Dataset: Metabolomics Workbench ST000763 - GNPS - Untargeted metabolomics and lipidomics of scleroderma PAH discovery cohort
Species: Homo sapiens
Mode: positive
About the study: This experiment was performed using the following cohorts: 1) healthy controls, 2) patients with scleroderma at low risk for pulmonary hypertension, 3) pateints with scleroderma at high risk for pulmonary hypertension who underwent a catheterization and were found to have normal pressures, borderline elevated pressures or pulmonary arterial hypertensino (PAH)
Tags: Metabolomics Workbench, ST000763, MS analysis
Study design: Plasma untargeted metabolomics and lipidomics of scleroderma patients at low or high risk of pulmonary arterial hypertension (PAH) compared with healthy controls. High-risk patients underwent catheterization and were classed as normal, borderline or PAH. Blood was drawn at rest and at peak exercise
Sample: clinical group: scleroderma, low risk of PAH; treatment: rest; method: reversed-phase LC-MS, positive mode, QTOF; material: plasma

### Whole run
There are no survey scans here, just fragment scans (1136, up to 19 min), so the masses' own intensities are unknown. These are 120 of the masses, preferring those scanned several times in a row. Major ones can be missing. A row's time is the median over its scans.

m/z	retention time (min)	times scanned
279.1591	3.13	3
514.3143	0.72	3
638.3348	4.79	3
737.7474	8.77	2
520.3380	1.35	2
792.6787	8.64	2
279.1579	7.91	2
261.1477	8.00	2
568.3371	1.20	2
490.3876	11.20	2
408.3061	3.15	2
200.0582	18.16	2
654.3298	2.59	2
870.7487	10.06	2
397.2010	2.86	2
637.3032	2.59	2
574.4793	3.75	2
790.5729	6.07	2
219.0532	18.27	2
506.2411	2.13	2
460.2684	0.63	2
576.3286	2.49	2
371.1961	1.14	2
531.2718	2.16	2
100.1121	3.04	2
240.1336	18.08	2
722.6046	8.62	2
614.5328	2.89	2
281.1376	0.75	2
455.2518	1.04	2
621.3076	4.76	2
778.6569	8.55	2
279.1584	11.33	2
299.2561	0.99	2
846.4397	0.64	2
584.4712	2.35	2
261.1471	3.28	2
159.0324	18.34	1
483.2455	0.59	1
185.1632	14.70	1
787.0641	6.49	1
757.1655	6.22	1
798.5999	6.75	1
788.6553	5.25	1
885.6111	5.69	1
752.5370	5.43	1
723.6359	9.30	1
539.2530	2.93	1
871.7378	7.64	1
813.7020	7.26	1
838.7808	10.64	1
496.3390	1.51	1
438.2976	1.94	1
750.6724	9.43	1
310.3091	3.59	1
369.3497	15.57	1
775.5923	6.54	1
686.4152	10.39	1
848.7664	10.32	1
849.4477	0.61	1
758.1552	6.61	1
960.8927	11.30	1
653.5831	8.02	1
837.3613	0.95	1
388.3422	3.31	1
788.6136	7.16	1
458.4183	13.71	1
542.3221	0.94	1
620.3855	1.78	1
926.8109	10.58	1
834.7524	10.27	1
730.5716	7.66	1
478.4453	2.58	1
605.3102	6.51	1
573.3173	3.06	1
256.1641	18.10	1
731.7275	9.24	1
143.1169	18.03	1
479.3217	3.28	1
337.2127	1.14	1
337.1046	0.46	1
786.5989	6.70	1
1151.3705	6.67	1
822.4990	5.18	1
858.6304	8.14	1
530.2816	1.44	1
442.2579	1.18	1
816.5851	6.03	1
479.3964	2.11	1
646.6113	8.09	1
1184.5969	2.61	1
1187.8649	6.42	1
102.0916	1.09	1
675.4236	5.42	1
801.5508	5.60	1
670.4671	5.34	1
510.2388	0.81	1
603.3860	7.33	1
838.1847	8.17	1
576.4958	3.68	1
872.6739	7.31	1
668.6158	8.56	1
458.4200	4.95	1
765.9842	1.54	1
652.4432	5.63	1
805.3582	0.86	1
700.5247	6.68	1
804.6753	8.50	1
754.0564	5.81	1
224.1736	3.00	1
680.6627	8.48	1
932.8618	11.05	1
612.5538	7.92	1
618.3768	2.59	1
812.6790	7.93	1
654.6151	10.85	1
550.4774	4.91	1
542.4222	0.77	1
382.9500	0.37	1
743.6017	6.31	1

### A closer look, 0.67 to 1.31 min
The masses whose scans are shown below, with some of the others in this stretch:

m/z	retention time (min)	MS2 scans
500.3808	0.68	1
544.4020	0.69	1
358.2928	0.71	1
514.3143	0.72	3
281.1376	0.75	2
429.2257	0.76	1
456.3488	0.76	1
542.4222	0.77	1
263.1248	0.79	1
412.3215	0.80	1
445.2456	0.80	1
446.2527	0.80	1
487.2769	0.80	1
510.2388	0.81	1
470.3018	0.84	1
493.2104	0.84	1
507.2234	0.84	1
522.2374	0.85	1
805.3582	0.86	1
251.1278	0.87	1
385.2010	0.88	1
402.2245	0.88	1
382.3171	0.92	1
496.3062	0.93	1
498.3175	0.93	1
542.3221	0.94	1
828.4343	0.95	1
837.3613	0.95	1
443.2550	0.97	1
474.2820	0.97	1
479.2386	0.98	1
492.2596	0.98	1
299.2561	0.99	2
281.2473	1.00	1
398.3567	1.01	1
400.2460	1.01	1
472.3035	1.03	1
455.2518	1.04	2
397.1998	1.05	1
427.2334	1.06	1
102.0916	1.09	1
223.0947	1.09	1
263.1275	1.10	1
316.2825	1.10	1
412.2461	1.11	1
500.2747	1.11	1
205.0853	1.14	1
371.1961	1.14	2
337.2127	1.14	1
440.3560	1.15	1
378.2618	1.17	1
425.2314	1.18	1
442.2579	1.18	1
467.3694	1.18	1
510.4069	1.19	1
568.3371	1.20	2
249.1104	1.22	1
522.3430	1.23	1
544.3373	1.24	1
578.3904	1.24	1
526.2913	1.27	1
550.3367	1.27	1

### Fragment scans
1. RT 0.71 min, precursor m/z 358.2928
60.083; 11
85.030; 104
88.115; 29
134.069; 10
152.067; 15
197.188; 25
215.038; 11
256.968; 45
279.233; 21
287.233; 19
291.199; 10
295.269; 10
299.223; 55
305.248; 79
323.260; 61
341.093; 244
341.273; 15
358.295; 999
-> Ion formula probably C20H40NO4+. This spectrum alone may not be enough to confirm it.

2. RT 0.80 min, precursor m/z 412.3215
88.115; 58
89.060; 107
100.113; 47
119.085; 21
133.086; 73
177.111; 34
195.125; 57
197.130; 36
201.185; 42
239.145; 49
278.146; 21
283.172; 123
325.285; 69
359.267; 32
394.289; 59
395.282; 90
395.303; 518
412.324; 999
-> Low-mass fragments fit 100.113 C6H14N+, 89.060 C4H9O2+.

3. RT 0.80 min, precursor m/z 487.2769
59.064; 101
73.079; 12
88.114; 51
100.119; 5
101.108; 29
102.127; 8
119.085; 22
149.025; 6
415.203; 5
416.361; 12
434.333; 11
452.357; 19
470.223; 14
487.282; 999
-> Low-mass fragments fit 119.085 C9H11+, 102.127 C6H16N+, 101.108 C5H13N2+.

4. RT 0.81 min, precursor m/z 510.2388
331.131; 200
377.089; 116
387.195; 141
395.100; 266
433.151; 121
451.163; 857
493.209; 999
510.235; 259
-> Ion formula probably C22H42NO8P2+. A better scan would help confirm this.
Assigned peaks: 510.235 C22H42NO8P2+ (precursor) | 493.209 C22H39O8P2+ | 451.163 C19H33O8P2+ | 395.100 C15H25O8P2+

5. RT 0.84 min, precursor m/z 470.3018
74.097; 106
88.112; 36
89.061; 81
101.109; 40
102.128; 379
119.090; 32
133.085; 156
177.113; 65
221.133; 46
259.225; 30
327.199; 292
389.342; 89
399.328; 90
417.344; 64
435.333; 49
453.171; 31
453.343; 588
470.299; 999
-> Low-mass fragments fit 102.128 C6H16N+, 88.112 C5H14N+, 74.097 C4H12N+.

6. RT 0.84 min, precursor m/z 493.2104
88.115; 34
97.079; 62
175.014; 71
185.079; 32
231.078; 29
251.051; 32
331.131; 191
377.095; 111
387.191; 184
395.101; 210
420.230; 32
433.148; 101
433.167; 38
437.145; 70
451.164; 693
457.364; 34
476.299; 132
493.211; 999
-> Ion formula probably C22H39O8P2+. This ion alone may not settle the call.
Assigned peaks: 493.211 C22H39O8P2+ (precursor) | 451.164 C19H33O8P2+ | 395.101 C15H25O8P2+ | 231.078 C10H16O4P+

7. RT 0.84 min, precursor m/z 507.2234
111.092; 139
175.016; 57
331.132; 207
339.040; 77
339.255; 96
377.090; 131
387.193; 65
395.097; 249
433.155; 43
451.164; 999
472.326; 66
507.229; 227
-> Mass differences fit C4H8 to 451.164. Low-mass fragments fit 111.092 C6H11N2+.

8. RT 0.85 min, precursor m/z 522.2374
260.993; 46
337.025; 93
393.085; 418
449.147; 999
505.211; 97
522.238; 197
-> Tentative formulas, best first: C32H32N3O4+, score 0.56. If C32H32N3O4+: fragments: 505.211 C32H29N2O4+, 449.147 C28H21N2O4+, 393.085 C24H13N2O4+.

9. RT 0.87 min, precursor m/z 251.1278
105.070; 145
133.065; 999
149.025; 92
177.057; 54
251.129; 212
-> Ion C14H19O4+, likely [M+H]+ of C14H18O4; structure open. Likely class: Benzene and substituted derivatives.
Assigned peaks: 251.129 C14H19O4+ (precursor) | 133.065 C9H9O+ | 105.070 C8H9+

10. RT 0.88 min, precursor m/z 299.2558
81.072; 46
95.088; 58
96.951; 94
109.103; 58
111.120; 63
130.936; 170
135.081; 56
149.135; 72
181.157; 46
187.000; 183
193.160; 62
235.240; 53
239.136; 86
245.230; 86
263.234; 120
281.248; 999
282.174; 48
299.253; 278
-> The ion is C18H35O3+. A better scan would help confirm this.
Assigned peaks: 281.248 C18H33O2+ | 135.081 C9H11O+
Structure candidates for C18H34O3 [M+H]+, most likely first: 0.25 FA 18:1+1O, CCCCCCCCC1OC1CCCCCCCC(=O)O | 0.16 10-Oxooctadecanoic acid, CCCCCCCCC(=O)CCCCCCCCC(=O)O | 0.03 4-Oxooctadecanoic acid, CCCCCCCCCCCCCCC(=O)CCC(=O)O | 0.56 none of these

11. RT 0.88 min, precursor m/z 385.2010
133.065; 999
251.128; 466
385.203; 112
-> Ion C23H29O5+, likely [M+H]+ of C23H28O5; structure open.
Assigned peaks: 385.203 C23H29O5+ (precursor) | 251.128 C14H19O4+ | 133.065 C9H9O+

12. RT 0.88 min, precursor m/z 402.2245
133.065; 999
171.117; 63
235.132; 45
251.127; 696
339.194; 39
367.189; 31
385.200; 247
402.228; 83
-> Appears at about the same time as scan 11, and the two masses fit one molecule, C23H28O5, as [M+H]+ there and [M+NH4]+ here. The ion is then C23H32NO5+.
Assigned peaks: 402.228 C23H32NO5+ (precursor) | 385.200 C23H29O5+ | 251.127 C14H19O4+ | 235.132 C14H19O3+ | 171.117 C13H15+ | 133.065 C9H9O+

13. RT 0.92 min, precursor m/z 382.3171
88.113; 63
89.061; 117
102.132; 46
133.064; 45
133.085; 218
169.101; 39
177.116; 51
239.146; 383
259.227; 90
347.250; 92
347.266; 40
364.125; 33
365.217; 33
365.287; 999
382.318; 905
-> Low-mass fragments fit 89.061 C4H9O2+, 88.113 C5H14N+.

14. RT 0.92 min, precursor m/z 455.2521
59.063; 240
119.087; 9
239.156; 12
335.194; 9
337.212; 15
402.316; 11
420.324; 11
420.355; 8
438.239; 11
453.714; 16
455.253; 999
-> Ion formula probably C26H35N2O5+. This ion alone may not settle the call.

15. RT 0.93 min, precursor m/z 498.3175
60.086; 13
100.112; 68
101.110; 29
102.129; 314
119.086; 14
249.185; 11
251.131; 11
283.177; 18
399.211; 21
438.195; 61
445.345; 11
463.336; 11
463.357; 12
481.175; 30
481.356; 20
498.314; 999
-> Low-mass fragments fit 102.129 C6H16N+, 100.112 C6H14N+. Tentative formulas, best first: C23H49NO8P+, score 0.17.

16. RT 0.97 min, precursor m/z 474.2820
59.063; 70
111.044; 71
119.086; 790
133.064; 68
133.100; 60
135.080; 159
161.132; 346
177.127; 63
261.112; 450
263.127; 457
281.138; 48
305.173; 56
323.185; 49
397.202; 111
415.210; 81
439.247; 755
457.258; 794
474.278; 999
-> Mass differences fit NH3 to 457.258, H2O + NH3 to 439.247, C3H9N to 415.210. Tentative formulas, best first: C27H40NO6+, score 0.83. If C27H40NO6+: fragments: 457.258 C27H37O6+, 439.247 C27H35O5+, 415.210 C24H31O6+, 397.202 C24H29O5+, 323.185 C18H27O5+, 305.173 C18H25O4+, 281.138 C15H21O5+, 263.127 C15H19O4+, 261.112 C15H17O4+, 177.127 C12H17O+, 161.132 C12H17+, 135.080 C9H11O+, 133.100 C10H13+, 119.086 C9H11+, 111.044 C6H7O2+.

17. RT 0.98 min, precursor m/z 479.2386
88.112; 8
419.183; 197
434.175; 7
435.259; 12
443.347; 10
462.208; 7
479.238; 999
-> Ion formula probably C27H36NaO6+. A better scan would help confirm this.
Assigned peaks: 479.238 C27H36NaO6+ (precursor) | 419.183 C24H28NaO5+

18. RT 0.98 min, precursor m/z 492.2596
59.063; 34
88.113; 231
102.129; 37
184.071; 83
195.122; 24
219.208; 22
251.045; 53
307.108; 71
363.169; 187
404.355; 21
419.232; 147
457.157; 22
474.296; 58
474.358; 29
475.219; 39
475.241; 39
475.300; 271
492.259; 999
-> Low-mass fragments fit 102.129 C6H16N+, 88.113 C5H14N+.

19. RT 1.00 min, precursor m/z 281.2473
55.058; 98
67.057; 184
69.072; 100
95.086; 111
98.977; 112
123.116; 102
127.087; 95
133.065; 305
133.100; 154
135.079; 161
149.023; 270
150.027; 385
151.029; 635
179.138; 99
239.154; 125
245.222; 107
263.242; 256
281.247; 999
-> Ion formula probably C18H33O2+.

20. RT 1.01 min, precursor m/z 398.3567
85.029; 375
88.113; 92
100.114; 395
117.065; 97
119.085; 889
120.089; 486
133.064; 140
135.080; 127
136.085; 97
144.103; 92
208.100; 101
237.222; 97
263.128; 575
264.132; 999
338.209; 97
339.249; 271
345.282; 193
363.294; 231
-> Low-mass fragments fit 119.085 C9H11+, 117.065 C4H9N2O2+, 88.113 C5H14N+, 85.029 C4H5O2+.

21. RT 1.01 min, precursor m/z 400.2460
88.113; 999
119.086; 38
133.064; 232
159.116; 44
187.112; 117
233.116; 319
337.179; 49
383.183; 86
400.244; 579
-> Ion formula probably C22H35NNaO4+. This ion alone may not settle the call.

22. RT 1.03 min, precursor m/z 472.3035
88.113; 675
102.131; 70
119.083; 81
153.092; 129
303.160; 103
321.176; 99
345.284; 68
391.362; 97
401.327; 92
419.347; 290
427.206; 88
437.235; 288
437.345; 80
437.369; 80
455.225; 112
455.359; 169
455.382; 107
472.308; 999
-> Low-mass fragments fit 88.113 C5H14N+.

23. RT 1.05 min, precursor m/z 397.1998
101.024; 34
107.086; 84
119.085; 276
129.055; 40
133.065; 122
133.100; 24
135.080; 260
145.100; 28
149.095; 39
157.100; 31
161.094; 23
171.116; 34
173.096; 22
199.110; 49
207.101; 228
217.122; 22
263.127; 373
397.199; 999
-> Ion formula probably C24H29O5+.
Assigned peaks: 397.199 C24H29O5+ (precursor) | 263.127 C15H19O4+ | 217.122 C14H17O2+ | 207.101 C12H15O3+ | 173.096 C12H13O+ | 171.116 C13H15+ | 149.095 C10H13O+ | 135.080 C9H11O+ | 133.065 C9H9O+ | 129.055 C6H9O3+ | 119.085 C9H11+ | 107.086 C8H11+ | 101.024 C4H5O3+
Structure candidates for C24H30O6 [M+H-H2O]+, most likely first: 0.10 Dimethyldibenzylidene sorbitol, Cc1ccc(C2OC3COC(c4ccc(C)c(C)c4)OC3C(C(O)CO)O2)cc1C | 0.03 Cc1cc(C)cc(C2OC3COC(c4cc(C)cc(C)c4)OC3C(C(O)CO)O2)c1 | 0.87 none of these

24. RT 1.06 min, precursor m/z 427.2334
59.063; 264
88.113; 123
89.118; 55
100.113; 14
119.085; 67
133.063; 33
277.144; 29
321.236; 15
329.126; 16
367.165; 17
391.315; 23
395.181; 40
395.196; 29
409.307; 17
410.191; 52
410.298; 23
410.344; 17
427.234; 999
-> Low-mass fragments fit 100.113 C6H14N+, 88.113 C5H14N+.

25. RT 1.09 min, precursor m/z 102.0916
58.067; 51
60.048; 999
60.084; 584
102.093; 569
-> Ion formula probably C5H12NO+.

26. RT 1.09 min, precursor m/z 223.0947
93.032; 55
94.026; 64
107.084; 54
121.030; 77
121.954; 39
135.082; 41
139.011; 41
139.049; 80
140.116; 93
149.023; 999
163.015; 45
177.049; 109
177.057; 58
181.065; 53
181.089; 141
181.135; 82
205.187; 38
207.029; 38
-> Ion C12H15O4+, likely [M+H]+ of C12H14O4; structure open. Likely class: Benzene and substituted derivatives.
Assigned peaks: 149.023 C8H5O3+
Structure candidates for C12H14O4 [M+H]+, most likely first: 0.38 Diethyl phthalate, CCOC(=O)c1ccccc1C(=O)OCC | 0.24 Monobutyl phthalate, CCCCOC(=O)c1ccccc1C(=O)O | 0.38 none of these

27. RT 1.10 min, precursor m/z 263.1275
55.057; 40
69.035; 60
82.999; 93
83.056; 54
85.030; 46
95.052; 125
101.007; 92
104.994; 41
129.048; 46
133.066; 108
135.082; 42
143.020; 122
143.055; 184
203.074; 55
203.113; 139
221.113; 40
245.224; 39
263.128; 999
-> The ion is C15H19O4+. A better scan would help confirm this.

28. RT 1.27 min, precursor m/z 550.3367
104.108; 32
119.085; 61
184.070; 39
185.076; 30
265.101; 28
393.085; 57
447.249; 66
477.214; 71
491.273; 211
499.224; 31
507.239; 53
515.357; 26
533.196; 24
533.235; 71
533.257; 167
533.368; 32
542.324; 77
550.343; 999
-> Low-mass fragments fit 119.085 C9H11+, 104.108 C5H14NO+.

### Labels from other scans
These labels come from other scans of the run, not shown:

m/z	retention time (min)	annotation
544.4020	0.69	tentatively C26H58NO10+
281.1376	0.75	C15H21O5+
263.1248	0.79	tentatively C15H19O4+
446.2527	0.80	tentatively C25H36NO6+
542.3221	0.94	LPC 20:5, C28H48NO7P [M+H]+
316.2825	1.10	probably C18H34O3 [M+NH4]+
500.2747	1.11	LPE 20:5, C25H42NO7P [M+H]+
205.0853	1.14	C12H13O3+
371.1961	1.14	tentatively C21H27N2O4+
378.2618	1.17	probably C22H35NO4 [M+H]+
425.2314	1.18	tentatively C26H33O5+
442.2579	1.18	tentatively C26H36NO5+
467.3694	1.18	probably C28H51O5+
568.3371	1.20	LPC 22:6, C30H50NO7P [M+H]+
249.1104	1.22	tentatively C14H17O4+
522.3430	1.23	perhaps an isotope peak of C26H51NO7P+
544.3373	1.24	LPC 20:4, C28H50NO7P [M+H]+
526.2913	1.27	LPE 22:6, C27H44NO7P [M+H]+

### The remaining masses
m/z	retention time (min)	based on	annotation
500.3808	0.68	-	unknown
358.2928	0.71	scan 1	tentatively C20H40NO4+
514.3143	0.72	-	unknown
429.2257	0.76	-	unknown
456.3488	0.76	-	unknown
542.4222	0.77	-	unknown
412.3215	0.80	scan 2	unknown
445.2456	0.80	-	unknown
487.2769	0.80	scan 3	unknown
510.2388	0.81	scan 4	tentatively C22H42NO8P2+
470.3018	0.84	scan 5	unknown
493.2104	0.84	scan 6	tentatively C22H39O8P2+
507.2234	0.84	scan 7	unknown
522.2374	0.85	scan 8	unknown
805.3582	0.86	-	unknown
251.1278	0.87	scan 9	probably C14H18O4 [M+H]+
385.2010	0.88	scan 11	probably C23H28O5 [M+H]+
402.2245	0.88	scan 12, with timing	probably [M+NH4]+ of the molecule that gives 385.2010 (C23H28O5)
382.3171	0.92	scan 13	unknown
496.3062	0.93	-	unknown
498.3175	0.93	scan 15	unknown
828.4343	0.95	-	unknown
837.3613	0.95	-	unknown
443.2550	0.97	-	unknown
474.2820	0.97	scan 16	unknown
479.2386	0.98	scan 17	tentatively C27H36NaO6+
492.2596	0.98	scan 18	unknown
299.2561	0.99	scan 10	probably C18H35O3+
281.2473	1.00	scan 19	tentatively C18H33O2+
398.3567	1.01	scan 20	unknown
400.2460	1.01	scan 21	tentatively C22H35NNaO4+
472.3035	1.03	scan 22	unknown
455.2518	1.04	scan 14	tentatively C26H35N2O5+
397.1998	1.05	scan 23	tentatively C24H29O5+
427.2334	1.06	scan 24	unknown
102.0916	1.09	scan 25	tentatively C5H12NO+
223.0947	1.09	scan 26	probably C12H14O4 [M+H]+
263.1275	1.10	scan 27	probably C15H19O4+
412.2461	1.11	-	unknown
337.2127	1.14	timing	probably [M+K]+ of the molecule that gives 316.2825 (C18H34O3)
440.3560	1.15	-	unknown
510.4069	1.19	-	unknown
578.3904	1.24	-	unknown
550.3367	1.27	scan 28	unknown

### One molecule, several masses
- At 0.88 min, 2 masses probably come from one molecule, C23H28O5: 385.2010 [M+H]+ and 402.2245 [M+NH4]+.
- At 1.10 min, 2 masses probably come from one molecule, C18H34O3: 316.2825 [M+NH4]+ and 337.2127 [M+K]+.